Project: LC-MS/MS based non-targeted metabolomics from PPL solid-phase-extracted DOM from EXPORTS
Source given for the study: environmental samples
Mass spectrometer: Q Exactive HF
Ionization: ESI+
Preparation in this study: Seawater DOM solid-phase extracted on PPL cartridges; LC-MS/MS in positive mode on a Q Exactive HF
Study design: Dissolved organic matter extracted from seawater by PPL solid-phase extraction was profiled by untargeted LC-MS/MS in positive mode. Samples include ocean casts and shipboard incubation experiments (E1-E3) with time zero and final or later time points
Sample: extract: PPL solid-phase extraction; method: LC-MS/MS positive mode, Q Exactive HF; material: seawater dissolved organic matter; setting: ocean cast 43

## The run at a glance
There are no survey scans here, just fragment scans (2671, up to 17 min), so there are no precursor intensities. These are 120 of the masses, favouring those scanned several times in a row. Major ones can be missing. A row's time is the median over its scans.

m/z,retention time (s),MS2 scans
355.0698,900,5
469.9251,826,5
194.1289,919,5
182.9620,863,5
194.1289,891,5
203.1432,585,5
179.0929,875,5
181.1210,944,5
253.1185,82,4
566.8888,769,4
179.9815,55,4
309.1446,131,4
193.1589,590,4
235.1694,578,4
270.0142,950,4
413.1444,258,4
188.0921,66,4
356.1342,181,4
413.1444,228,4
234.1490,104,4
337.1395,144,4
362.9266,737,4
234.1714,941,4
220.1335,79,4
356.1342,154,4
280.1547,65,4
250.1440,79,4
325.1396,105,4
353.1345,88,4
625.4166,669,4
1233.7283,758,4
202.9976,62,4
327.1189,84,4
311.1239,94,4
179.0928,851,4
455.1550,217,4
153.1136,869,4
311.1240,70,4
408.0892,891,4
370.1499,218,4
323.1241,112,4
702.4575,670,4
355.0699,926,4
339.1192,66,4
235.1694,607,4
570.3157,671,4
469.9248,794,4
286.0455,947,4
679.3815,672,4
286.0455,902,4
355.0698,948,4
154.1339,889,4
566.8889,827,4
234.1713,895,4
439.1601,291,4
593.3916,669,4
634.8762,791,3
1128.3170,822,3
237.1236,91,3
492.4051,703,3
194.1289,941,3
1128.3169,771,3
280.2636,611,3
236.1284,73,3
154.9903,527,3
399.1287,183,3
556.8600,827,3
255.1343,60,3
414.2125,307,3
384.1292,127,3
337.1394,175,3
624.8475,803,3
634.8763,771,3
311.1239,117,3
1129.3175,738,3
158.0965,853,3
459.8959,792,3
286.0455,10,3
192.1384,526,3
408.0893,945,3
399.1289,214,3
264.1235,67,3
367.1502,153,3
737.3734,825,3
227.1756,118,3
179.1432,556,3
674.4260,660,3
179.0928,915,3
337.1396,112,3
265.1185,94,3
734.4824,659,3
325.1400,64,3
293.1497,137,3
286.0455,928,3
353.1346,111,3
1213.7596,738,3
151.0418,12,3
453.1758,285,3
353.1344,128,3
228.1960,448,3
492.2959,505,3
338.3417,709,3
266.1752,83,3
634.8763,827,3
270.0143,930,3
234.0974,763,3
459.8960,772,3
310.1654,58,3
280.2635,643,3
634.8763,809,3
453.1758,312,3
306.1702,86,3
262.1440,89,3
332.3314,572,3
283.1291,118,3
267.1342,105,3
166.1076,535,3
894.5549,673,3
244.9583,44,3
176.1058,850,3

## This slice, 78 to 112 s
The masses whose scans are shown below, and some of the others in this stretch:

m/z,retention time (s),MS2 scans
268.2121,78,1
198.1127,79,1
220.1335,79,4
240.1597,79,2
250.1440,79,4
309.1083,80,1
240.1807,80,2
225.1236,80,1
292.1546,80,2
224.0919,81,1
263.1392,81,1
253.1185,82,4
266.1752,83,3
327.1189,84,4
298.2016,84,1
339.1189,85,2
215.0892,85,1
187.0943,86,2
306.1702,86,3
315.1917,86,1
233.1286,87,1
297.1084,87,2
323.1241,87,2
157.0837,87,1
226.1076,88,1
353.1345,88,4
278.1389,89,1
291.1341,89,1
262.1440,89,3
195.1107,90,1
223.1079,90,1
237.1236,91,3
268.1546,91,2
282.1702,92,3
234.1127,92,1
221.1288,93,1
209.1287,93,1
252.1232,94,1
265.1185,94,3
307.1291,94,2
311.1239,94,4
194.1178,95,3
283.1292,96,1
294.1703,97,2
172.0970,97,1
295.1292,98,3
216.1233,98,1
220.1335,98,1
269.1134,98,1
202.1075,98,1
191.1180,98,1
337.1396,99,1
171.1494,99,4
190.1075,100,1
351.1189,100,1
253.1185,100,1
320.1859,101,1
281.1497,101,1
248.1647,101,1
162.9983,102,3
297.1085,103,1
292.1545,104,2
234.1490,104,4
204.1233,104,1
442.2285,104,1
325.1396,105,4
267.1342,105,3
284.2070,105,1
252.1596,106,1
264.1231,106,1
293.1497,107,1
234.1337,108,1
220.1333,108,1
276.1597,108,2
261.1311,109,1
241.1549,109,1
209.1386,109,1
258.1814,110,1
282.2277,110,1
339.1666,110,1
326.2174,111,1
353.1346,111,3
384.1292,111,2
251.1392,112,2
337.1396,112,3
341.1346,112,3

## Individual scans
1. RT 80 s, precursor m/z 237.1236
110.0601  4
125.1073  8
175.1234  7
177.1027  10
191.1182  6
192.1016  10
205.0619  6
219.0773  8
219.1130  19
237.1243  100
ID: Ion formula C12H17N2O3+; adduct and structure open. Estimated probability 0.96.
Assigned peaks:
- 237.1243 precursor
- 219.1130 C12H15N2O2+ loss of H2O
- 192.1016 C11H14NO2+ loss of CH3NO
- 191.1182 C11H15N2O+ loss of CH2O2
- 177.1027 C10H13N2O+ loss of C2H4O2
- 175.1234 C11H15N2+ loss of CH2O3
- 125.1073 C7H13N2+
- 110.0601 C6H8NO+

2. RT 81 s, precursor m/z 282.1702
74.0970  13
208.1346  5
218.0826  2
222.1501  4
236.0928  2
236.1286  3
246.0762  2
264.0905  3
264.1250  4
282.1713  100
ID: Ion formula C15H24NO4+; adduct and structure open. Estimated probability 0.99.
Assigned peaks:
- 282.1713 precursor
- 236.1286 C13H18NO3+ loss of C2H6O
- 222.1501 C13H20NO2+ loss of C2H4O2
- 208.1346 C12H18NO2+ loss of C3H6O2
- 74.0970 C4H12N+

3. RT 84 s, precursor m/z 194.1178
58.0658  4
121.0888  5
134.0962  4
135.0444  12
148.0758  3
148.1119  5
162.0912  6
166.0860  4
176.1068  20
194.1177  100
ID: Ion formula C11H16NO2+; adduct and structure open. Estimated probability 1.00.
Assigned peaks:
- 194.1177 precursor
- 176.1068 C11H14NO+ loss of H2O
- 166.0860 C9H12NO2+ loss of C2H4
- 162.0912 C10H12NO+ loss of CH4O
- 148.1119 C10H14N+ loss of CH2O2
- 148.0758 C9H10NO+ loss of C2H6O
- 135.0444 C8H7O2+ loss of C3H9N
- 134.0962 C9H12N+ loss of C2H4O2
- 121.0888 C8H11N+•
- 58.0658 C3H8N+

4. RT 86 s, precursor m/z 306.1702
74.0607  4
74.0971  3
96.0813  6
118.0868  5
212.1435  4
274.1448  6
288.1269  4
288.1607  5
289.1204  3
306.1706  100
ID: Likely formula C17H23NO4 ([M+H]+, ion C17H24NO4+). Estimated probability 0.72.
Candidates for C17H23NO4 [M+H]+, with the chance of each:
- 15% Lunacridine, COc1c(CC(O)C(C)C)c(=O)n(C)c2c(OC)cccc12
- 3% COCCCCN1C(=O)C(C)(C)c2ccc(C(=O)OC)cc21
- 82% none of these
Assigned peaks:
- 306.1706 precursor
- 288.1607 C17H22NO3+ loss of H2O
- 274.1448 C16H20NO3+ loss of CH4O
- 212.1435 C15H18N+ loss of C2H6O4
- 118.0868 C5H12NO2+
- 96.0813 C6H10N+
- 74.0971 C4H12N+
- 74.0607 C3H8NO+

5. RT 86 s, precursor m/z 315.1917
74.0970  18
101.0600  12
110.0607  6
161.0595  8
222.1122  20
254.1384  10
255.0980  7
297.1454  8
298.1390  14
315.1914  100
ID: By mass alone: 110.0607 C6H8NO+, 101.0600 C5H9O2+, 74.0970 C4H12N+.

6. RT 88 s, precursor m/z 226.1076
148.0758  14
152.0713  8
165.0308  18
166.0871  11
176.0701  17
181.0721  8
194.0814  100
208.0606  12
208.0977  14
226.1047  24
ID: Likely formula C11H15NO4 ([M+H]+, ion C11H16NO4+). Estimated probability 0.84.
Assigned peaks:
- 208.0977 C11H14NO3+ loss of H2O
- 194.0814 C10H12NO3+ loss of CH4O
- 166.0871 C9H12NO2+ loss of C2H4O2
- 152.0713 C8H10NO2+ loss of C3H6O2
- 148.0758 C9H10NO+ loss of C2H6O3

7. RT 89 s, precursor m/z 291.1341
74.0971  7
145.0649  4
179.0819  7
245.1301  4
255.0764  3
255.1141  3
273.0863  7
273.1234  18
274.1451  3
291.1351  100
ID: Ion formula C15H19N2O4+; adduct and structure open. Estimated probability 0.97.
Assigned peaks:
- 291.1351 precursor
- 273.1234 C15H17N2O3+ loss of H2O
- 255.1141 C15H15N2O2+ loss of 2 H2O
- 245.1301 C14H17N2O2+ loss of CH2O2
- 179.0819 C9H11N2O2+
- 145.0649 C10H9O+
- 74.0971 C4H12N+

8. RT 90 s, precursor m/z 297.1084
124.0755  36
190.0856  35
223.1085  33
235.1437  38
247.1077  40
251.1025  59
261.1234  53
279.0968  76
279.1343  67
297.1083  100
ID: Best ion formula, uncertain: C13H17N2O6+. Estimated probability 0.63.
Assigned peaks:
- 297.1083 precursor
- 251.1025 C12H15N2O4+ loss of CH2O2
- 223.1085 C11H15N2O3+ loss of C2H2O3
- 124.0755 C7H10NO+

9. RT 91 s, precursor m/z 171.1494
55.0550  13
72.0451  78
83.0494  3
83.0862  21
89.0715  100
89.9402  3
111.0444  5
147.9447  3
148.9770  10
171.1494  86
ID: Likely formula C9H18N2O ([M+H]+, ion C9H19N2O+). Estimated probability 0.89.
Candidates for C9H18N2O [M+H]+, with the chance of each:
- 14% 3-Cyclohexyl-1,1-dimethylurea, CN(C)C(=O)NC1CCCCC1
- 86% none of these
Assigned peaks:
- 171.1494 precursor
- 89.0715 C3H9N2O+ loss of C6H10
- 83.0862 C6H11+ loss of C3H8N2O
- 72.0451 C3H6NO+ loss of C6H13N
- 55.0550 C4H7+

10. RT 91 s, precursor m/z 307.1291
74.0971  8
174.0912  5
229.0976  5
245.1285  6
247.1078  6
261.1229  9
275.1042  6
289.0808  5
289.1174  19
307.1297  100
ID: Likely formula C15H18N2O5 ([M+H]+, ion C15H19N2O5+). Estimated probability 0.71.
Assigned peaks:
- 307.1297 precursor
- 275.1042 C14H15N2O4+ loss of CH4O
- 247.1078 C13H15N2O3+ loss of C2H4O2
- 245.1285 C14H17N2O2+ loss of CH2O3
- 229.0976 C13H13N2O2+ loss of C2H6O3
- 174.0912 C11H12NO+
- 74.0971 C4H12N+

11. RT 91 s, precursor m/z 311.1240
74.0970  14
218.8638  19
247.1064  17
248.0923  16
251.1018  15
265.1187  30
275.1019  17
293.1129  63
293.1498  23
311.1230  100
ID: Likely formula C14H18N2O6 ([M+H]+, ion C14H19N2O6+). Estimated probability 0.82.
Assigned peaks:
- 311.1230 precursor
- 265.1187 C13H17N2O4+ loss of CH2O2
- 248.0923 C13H14NO4+ loss of CH5NO2
- 74.0970 C4H12N+

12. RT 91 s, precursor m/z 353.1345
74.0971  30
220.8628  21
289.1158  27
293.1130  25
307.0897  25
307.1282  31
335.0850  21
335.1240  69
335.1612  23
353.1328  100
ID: Losses from the precursor: H2O to 335.1240, C2H4O2 to 293.1130. By mass alone: 74.0971 C4H12N+.

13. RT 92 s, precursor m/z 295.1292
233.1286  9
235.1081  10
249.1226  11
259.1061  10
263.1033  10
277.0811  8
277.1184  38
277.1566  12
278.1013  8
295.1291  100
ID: Likely formula C14H18N2O5 ([M+H]+, ion C14H19N2O5+). Estimated probability 0.72.
Assigned peaks:
- 295.1291 precursor
- 277.1184 C14H17N2O4+ loss of H2O
- 263.1033 C13H15N2O4+ loss of CH4O
- 235.1081 C12H15N2O3+ loss of C2H4O2
- 233.1286 C13H17N2O2+ loss of CH2O3

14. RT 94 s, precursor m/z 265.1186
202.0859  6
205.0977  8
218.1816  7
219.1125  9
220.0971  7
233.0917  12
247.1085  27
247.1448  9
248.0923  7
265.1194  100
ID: Ion formula C13H17N2O4+; adduct and structure open. Estimated probability 0.94.
Assigned peaks:
- 265.1194 precursor
- 248.0923 C13H14NO4+ loss of NH3
- 247.1085 C13H15N2O3+ loss of H2O
- 220.0971 C12H14NO3+ loss of CH3NO
- 205.0977 C11H13N2O2+ loss of C2H4O2

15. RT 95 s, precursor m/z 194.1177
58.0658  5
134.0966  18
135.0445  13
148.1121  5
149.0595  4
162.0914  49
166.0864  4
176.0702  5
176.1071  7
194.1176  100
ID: Ion formula C11H16NO2+; adduct and structure open. Possibly formed in the source. Estimated probability 1.00.
Assigned peaks:
- 194.1176 precursor
- 176.1071 C11H14NO+ loss of H2O
- 166.0864 C9H12NO2+ loss of C2H4
- 162.0914 C10H12NO+ loss of CH4O
- 149.0595 C9H9O2+ loss of C2H7N
- 148.1121 C10H14N+ loss of CH2O2
- 135.0445 C8H7O2+ loss of C3H9N
- 134.0966 C9H12N+ loss of C2H4O2
- 58.0658 C3H8N+

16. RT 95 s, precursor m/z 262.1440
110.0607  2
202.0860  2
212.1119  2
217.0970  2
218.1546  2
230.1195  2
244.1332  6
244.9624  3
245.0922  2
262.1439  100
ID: Likely formula C15H19NO3 ([M+H]+, ion C15H20NO3+).

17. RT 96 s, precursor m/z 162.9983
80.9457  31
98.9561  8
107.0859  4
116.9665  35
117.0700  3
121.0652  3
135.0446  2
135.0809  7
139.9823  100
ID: Reads as inorganic or metal-containing ion. Estimated probability 0.80.

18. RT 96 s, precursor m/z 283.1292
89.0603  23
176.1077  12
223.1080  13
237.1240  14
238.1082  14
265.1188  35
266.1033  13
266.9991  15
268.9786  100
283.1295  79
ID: Best ion formula, uncertain: C13H19N2O5+. Estimated probability 0.55.
Assigned peaks:
- 283.1295 precursor
- 266.1033 C13H16NO5+ loss of NH3
- 265.1188 C13H17N2O4+ loss of H2O
- 238.1082 C12H16NO4+ loss of CH3NO
- 237.1240 C12H17N2O3+ loss of CH2O2
- 223.1080 C11H15N2O3+ loss of C2H4O2
- 176.1077 C11H14NO+
- 89.0603 C4H9O2+

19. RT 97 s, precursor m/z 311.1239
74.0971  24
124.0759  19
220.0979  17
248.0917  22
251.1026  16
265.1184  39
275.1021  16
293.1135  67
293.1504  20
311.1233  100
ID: Likely formula C14H18N2O6 ([M+H]+, ion C14H19N2O6+). Estimated probability 0.83.
Candidates for C14H18N2O6 [M+H]+, with the chance of each:
- 33% NC(=O)CCC(NC(Cc1ccc(O)cc1)C(=O)O)C(=O)O
- 5% Glutamyltyrosine, NC(CCC(=O)NC(Cc1ccc(O)cc1)C(=O)O)C(=O)O
- 4% NC(Cc1ccc(O)cc1C(=O)C(N)CCC(=O)O)C(=O)O
- 58% none of these
Assigned peaks:
- 311.1233 precursor
- 293.1135 C14H17N2O5+ loss of H2O
- 265.1184 C13H17N2O4+ loss of CH2O2
- 251.1026 C12H15N2O4+ loss of C2H4O2
- 248.0917 C13H14NO4+ loss of CH5NO2
- 220.0979 C12H14NO3+ loss of C2H5NO3
- 124.0759 C7H10NO+
- 74.0971 C4H12N+

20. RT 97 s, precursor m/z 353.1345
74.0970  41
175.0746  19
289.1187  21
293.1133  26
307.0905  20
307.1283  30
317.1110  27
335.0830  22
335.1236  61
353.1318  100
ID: Losses from the precursor: C2H4O2 to 293.1133, CH2O2 + H2O to 289.1187. By mass alone: 74.0970 C4H12N+.

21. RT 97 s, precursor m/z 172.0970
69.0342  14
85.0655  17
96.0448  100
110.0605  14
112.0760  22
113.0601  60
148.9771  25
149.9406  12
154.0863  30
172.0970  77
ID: Ion formula C8H14NO3+; adduct and structure open. Estimated probability 0.99.
Assigned peaks:
- 172.0970 precursor
- 154.0863 C8H12NO2+ loss of H2O
- 113.0601 C6H9O2+ loss of C2H5NO
- 112.0760 C6H10NO+ loss of C2H4O2
- 110.0605 C6H8NO+ loss of C2H6O2
- 96.0448 C5H6NO+ loss of C3H8O2
- 85.0655 C5H9O+ loss of C3H5NO2
- 69.0342 C4H5O+

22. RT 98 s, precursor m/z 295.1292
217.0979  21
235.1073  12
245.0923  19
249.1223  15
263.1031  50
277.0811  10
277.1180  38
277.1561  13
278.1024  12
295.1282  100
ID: Likely formula C14H18N2O5 ([M+H]+, ion C14H19N2O5+). Estimated probability 0.77.
Candidates for C14H18N2O5 [M+H]+, with the chance of each:
- 6% Aspartame, COC(=O)C(Cc1ccccc1)NC(=O)C(N)CC(=O)O
- 4% NC(=O)CCC(NC(Cc1ccccc1)C(=O)O)C(=O)O
- 90% none of these
Assigned peaks:
- 295.1282 precursor
- 278.1024 C14H16NO5+ loss of NH3
- 263.1031 C13H15N2O4+ loss of CH4O
- 245.0923 C13H13N2O3+
- 217.0979 C12H13N2O2+ loss of C2H6O3

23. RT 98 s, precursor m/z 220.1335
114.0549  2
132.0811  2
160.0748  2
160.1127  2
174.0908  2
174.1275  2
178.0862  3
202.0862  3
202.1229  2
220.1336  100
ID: Likely formula C13H17NO2 ([M+H]+, ion C13H18NO2+).

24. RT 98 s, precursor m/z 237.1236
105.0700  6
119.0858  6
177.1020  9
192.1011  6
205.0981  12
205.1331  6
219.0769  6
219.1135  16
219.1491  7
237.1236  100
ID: Likely formula C12H16N2O3 ([M+H]+, ion C12H17N2O3+). Estimated probability 0.71.
Candidates for C12H16N2O3 [M+H]+, with the chance of each:
- 35% Cyclobarbital, CCC1(C2=CCCCC2)C(=O)NC(=O)NC1=O
- 65% none of these
Assigned peaks:
- 237.1236 precursor
- 219.1135 C12H15N2O2+ loss of H2O
- 205.0981 C11H13N2O2+ loss of CH4O
- 177.1020 C10H13N2O+ loss of C2H4O2
- 119.0858 C9H11+
- 105.0700 C8H9+

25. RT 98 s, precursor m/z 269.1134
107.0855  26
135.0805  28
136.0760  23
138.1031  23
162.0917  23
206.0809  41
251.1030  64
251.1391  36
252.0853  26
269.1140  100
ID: Likely formula C12H16N2O5 ([M+H]+, ion C12H17N2O5+). Estimated probability 0.72.
Candidates for C12H16N2O5 [M+H]+, with the chance of each:
- 19% C=CCC1(C(C)CCC(=O)O)C(=O)NC(=O)NC1=O
- 19% C=CCC1(CCCCC(=O)O)C(=O)NC(=O)NC1=O
- 62% none of these
Assigned peaks:
- 269.1140 precursor
- 251.1030 C12H15N2O4+ loss of H2O
- 206.0809 C11H12NO3+ loss of CH5NO2
- 162.0917 C10H12NO+
- 136.0760 C8H10NO+
- 135.0805 C9H11O+
- 107.0855 C8H11+

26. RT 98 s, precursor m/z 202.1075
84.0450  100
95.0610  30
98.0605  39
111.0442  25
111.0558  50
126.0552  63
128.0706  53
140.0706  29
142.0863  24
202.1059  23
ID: Ion formula C9H16NO4+; adduct and structure open. Estimated probability 0.99.
Assigned peaks:
- 202.1059 precursor
- 142.0863 C7H12NO2+ loss of C2H4O2
- 140.0706 C7H10NO2+ loss of C2H6O2
- 128.0706 C6H10NO2+ loss of C3H6O2
- 126.0552 C6H8NO2+ loss of C3H8O2
- 111.0442 C6H7O2+ loss of C3H9NO2
- 98.0605 C5H8NO+
- 84.0450 C4H6NO+

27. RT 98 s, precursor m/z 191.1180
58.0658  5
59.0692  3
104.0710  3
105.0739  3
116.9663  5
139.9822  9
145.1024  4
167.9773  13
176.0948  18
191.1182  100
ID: Likely formula C11H14N2O ([M+H]+, ion C11H15N2O+).

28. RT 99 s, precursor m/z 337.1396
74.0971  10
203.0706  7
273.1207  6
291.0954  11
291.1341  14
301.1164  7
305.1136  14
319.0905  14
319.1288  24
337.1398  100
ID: Likely formula C16H20N2O6 ([M+H]+, ion C16H21N2O6+). Estimated probability 0.79.
Assigned peaks:
- 337.1398 precursor
- 305.1136 C15H17N2O5+ loss of CH4O
- 291.1341 C15H19N2O4+ loss of CH2O2
- 273.1207 C12H19NO6+•
- 203.0706 C12H11O3+
- 74.0971 C4H12N+

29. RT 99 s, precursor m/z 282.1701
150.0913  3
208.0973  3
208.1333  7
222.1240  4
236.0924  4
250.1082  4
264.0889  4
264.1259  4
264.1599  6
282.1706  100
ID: Likely formula C15H23NO4 ([M+H]+, ion C15H24NO4+). Estimated probability 0.70.
Candidates for C15H23NO4 [M+H]+, with the chance of each:
- 10% 11-azaartemisinin, CC1CCC2C(C)C(O)=NC3OC4(C)CCC1C32OO4
- 6% ethyl 4-[bis(2-hydroxypropyl)amino]benzoate, CCOC(=O)c1ccc(N(CC(C)O)CC(C)O)cc1
- 4% CC1CCC2CC(=O)N(C)C3OC4(C)CCC1C23OO4
- 80% none of these
Assigned peaks:
- 282.1706 precursor
- 264.1599 C15H22NO3+ loss of H2O
- 208.1333 C12H18NO2+ loss of C3H6O2
- 208.0973 C11H14NO3+ loss of C4H10O
- 150.0913 C9H12NO+

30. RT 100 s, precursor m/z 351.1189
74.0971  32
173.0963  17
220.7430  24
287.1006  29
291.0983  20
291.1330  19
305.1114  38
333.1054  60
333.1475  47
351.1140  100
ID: Losses from the precursor: C2H4O2 to 291.0983. By mass alone: 173.0963 C12H13O+, 74.0971 C4H12N+.

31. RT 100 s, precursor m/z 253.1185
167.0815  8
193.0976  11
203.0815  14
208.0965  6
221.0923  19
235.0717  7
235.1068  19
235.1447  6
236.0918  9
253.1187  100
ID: Likely formula C12H16N2O4 ([M+H]+, ion C12H17N2O4+). Estimated probability 0.83.
Assigned peaks:
- 253.1187 precursor
- 236.0918 C12H14NO4+ loss of NH3
- 221.0923 C11H13N2O3+ loss of CH4O
- 203.0815 C11H11N2O2+
- 193.0976 C10H13N2O2+ loss of C2H4O2
- 167.0815 C8H11N2O2+ loss of C4H6O2

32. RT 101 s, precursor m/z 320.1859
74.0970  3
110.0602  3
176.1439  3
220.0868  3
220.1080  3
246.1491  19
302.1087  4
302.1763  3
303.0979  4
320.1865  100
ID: Best ion formula, uncertain: C18H26NO4+. Estimated probability 0.86.
Assigned peaks:
- 320.1865 precursor
- 302.1763 C18H24NO3+ loss of H2O
- 246.1491 C15H20NO2+ loss of C3H6O2
- 176.1439 C12H18N+
- 110.0602 C6H8NO+
- 74.0970 C4H12N+

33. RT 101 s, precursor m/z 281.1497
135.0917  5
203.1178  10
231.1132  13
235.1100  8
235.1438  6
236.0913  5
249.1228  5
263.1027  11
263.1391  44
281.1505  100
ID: Likely formula C14H20N2O4 ([M+H]+, ion C14H21N2O4+). Estimated probability 0.82.
Assigned peaks:
- 281.1505 precursor
- 263.1391 C14H19N2O3+ loss of H2O
- 231.1132 C13H15N2O2+
- 203.1178 C12H15N2O+ loss of C2H6O3
- 135.0917 C8H11N2+

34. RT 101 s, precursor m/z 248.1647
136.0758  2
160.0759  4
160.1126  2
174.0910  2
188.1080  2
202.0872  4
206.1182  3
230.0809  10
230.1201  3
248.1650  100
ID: Best ion formula, uncertain: C15H22NO2+.

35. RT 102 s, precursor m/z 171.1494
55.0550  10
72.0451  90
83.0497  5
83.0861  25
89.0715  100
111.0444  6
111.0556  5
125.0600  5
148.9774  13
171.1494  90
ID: Likely formula C9H18N2O ([M+H]+, ion C9H19N2O+). Estimated probability 0.88.
Candidates for C9H18N2O [M+H]+, with the chance of each:
- 14% 3-Cyclohexyl-1,1-dimethylurea, CN(C)C(=O)NC1CCCCC1
- 86% none of these
Assigned peaks:
- 171.1494 precursor
- 89.0715 C3H9N2O+ loss of C6H10
- 83.0861 C6H11+ loss of C3H8N2O
- 83.0497 C5H7O+ loss of C4H12N2
- 72.0451 C3H6NO+ loss of C6H13N
- 55.0550 C4H7+

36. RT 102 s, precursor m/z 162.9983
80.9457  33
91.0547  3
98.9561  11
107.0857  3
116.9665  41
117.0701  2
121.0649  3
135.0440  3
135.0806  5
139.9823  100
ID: Reads as inorganic or metal-containing ion. Estimated probability 0.80.

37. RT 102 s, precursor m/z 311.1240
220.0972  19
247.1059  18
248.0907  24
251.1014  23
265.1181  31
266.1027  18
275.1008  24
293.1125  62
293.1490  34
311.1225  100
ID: Likely formula C14H18N2O6 ([M+H]+, ion C14H19N2O6+).

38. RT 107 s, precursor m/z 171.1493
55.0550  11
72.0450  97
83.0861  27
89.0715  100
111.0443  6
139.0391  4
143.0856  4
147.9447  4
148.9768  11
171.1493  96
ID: Likely formula C9H18N2O ([M+H]+, ion C9H19N2O+). Estimated probability 0.89.
Candidates for C9H18N2O [M+H]+, with the chance of each:
- 14% 3-Cyclohexyl-1,1-dimethylurea, CN(C)C(=O)NC1CCCCC1
- 86% none of these
Assigned peaks:
- 171.1493 precursor
- 89.0715 C3H9N2O+ loss of C6H10
- 83.0861 C6H11+ loss of C3H8N2O
- 72.0450 C3H6NO+ loss of C6H13N
- 55.0550 C4H7+

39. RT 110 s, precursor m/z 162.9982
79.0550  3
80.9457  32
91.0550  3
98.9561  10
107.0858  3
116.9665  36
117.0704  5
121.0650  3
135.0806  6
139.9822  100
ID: Reads as inorganic or metal-containing ion. A better scan would help confirm this. Estimated probability 0.78.

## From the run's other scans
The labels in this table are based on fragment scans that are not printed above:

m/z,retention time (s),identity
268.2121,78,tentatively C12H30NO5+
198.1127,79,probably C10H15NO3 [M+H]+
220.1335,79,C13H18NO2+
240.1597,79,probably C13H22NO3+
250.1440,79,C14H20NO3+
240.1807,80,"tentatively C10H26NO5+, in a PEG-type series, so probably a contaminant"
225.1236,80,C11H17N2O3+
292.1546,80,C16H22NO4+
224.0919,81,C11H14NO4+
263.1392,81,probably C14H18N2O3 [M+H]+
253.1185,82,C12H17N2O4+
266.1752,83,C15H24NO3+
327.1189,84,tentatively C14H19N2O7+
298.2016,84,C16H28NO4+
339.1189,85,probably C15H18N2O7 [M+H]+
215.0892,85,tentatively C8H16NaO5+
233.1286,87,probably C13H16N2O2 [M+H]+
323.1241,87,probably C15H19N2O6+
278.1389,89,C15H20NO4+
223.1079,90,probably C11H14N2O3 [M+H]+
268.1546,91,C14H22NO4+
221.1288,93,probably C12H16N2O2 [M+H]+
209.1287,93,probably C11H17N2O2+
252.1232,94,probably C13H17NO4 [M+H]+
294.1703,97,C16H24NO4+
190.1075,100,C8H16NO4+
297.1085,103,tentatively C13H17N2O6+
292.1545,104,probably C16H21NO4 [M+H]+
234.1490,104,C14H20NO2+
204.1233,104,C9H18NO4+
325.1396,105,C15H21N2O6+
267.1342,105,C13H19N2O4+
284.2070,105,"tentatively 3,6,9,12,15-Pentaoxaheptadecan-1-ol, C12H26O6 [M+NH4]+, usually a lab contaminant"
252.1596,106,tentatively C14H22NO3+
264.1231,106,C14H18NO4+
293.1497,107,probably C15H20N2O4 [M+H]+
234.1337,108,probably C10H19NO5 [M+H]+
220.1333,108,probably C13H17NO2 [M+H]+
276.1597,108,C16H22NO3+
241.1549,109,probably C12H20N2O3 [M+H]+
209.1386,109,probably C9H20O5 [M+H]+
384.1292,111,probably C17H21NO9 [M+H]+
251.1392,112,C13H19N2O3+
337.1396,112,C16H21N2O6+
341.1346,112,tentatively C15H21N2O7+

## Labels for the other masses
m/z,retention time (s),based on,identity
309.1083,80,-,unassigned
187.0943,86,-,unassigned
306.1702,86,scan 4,probably C17H23NO4 [M+H]+
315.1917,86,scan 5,unassigned
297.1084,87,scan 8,tentatively C13H17N2O6+
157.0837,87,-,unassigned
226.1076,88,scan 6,probably C11H15NO4 [M+H]+
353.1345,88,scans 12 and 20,unassigned
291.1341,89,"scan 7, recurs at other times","C15H19N2O4+ (perhaps background, or a peak's tail)"
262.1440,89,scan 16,probably C15H19NO3 [M+H]+
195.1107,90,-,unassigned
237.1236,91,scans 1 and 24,probably C12H16N2O3 [M+H]+
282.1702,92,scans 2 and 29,probably C15H23NO4 [M+H]+
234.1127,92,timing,probably [M+H-H2O]+ of the molecule that gives 252.1232 (C13H17NO4)
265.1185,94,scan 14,C13H17N2O4+
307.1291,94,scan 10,probably C15H18N2O5 [M+H]+
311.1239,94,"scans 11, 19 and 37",probably C14H18N2O6 [M+H]+
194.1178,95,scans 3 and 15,C11H16NO2+
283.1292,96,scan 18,tentatively C13H19N2O5+
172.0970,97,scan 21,C8H14NO3+
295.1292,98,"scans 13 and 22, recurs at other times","probably C14H18N2O5 [M+H]+ (perhaps background, or a peak's tail)"
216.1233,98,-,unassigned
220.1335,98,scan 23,probably C13H17NO2 [M+H]+
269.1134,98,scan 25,probably C12H16N2O5 [M+H]+
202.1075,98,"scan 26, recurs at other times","C9H16NO4+ (perhaps background, or a peak's tail)"
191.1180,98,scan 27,probably C11H14N2O [M+H]+
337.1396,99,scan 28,probably C16H20N2O6 [M+H]+
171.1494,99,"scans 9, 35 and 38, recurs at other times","probably C9H18N2O [M+H]+ (perhaps background, or a peak's tail)"
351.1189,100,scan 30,unassigned
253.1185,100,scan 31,probably C12H16N2O4 [M+H]+
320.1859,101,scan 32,tentatively C18H26NO4+
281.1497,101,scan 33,probably C14H20N2O4 [M+H]+
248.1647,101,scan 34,tentatively C15H22NO2+
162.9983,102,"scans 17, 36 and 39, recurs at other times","probably an inorganic or metal-containing ion (perhaps background, or a peak's tail)"
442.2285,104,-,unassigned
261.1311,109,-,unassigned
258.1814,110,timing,probably [M+NH4]+ of the molecule that gives 241.1549 (C12H20N2O3)
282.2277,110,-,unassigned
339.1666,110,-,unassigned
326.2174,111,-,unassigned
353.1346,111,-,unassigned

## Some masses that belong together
- At 94 s, 2 masses probably come from one molecule, C13H17NO4: 252.1232 [M+H]+ and 234.1127 [M+H-H2O]+.
- At 109 s, 2 masses probably come from one molecule, C12H20N2O3: 241.1549 [M+H]+ and 258.1814 [M+NH4]+.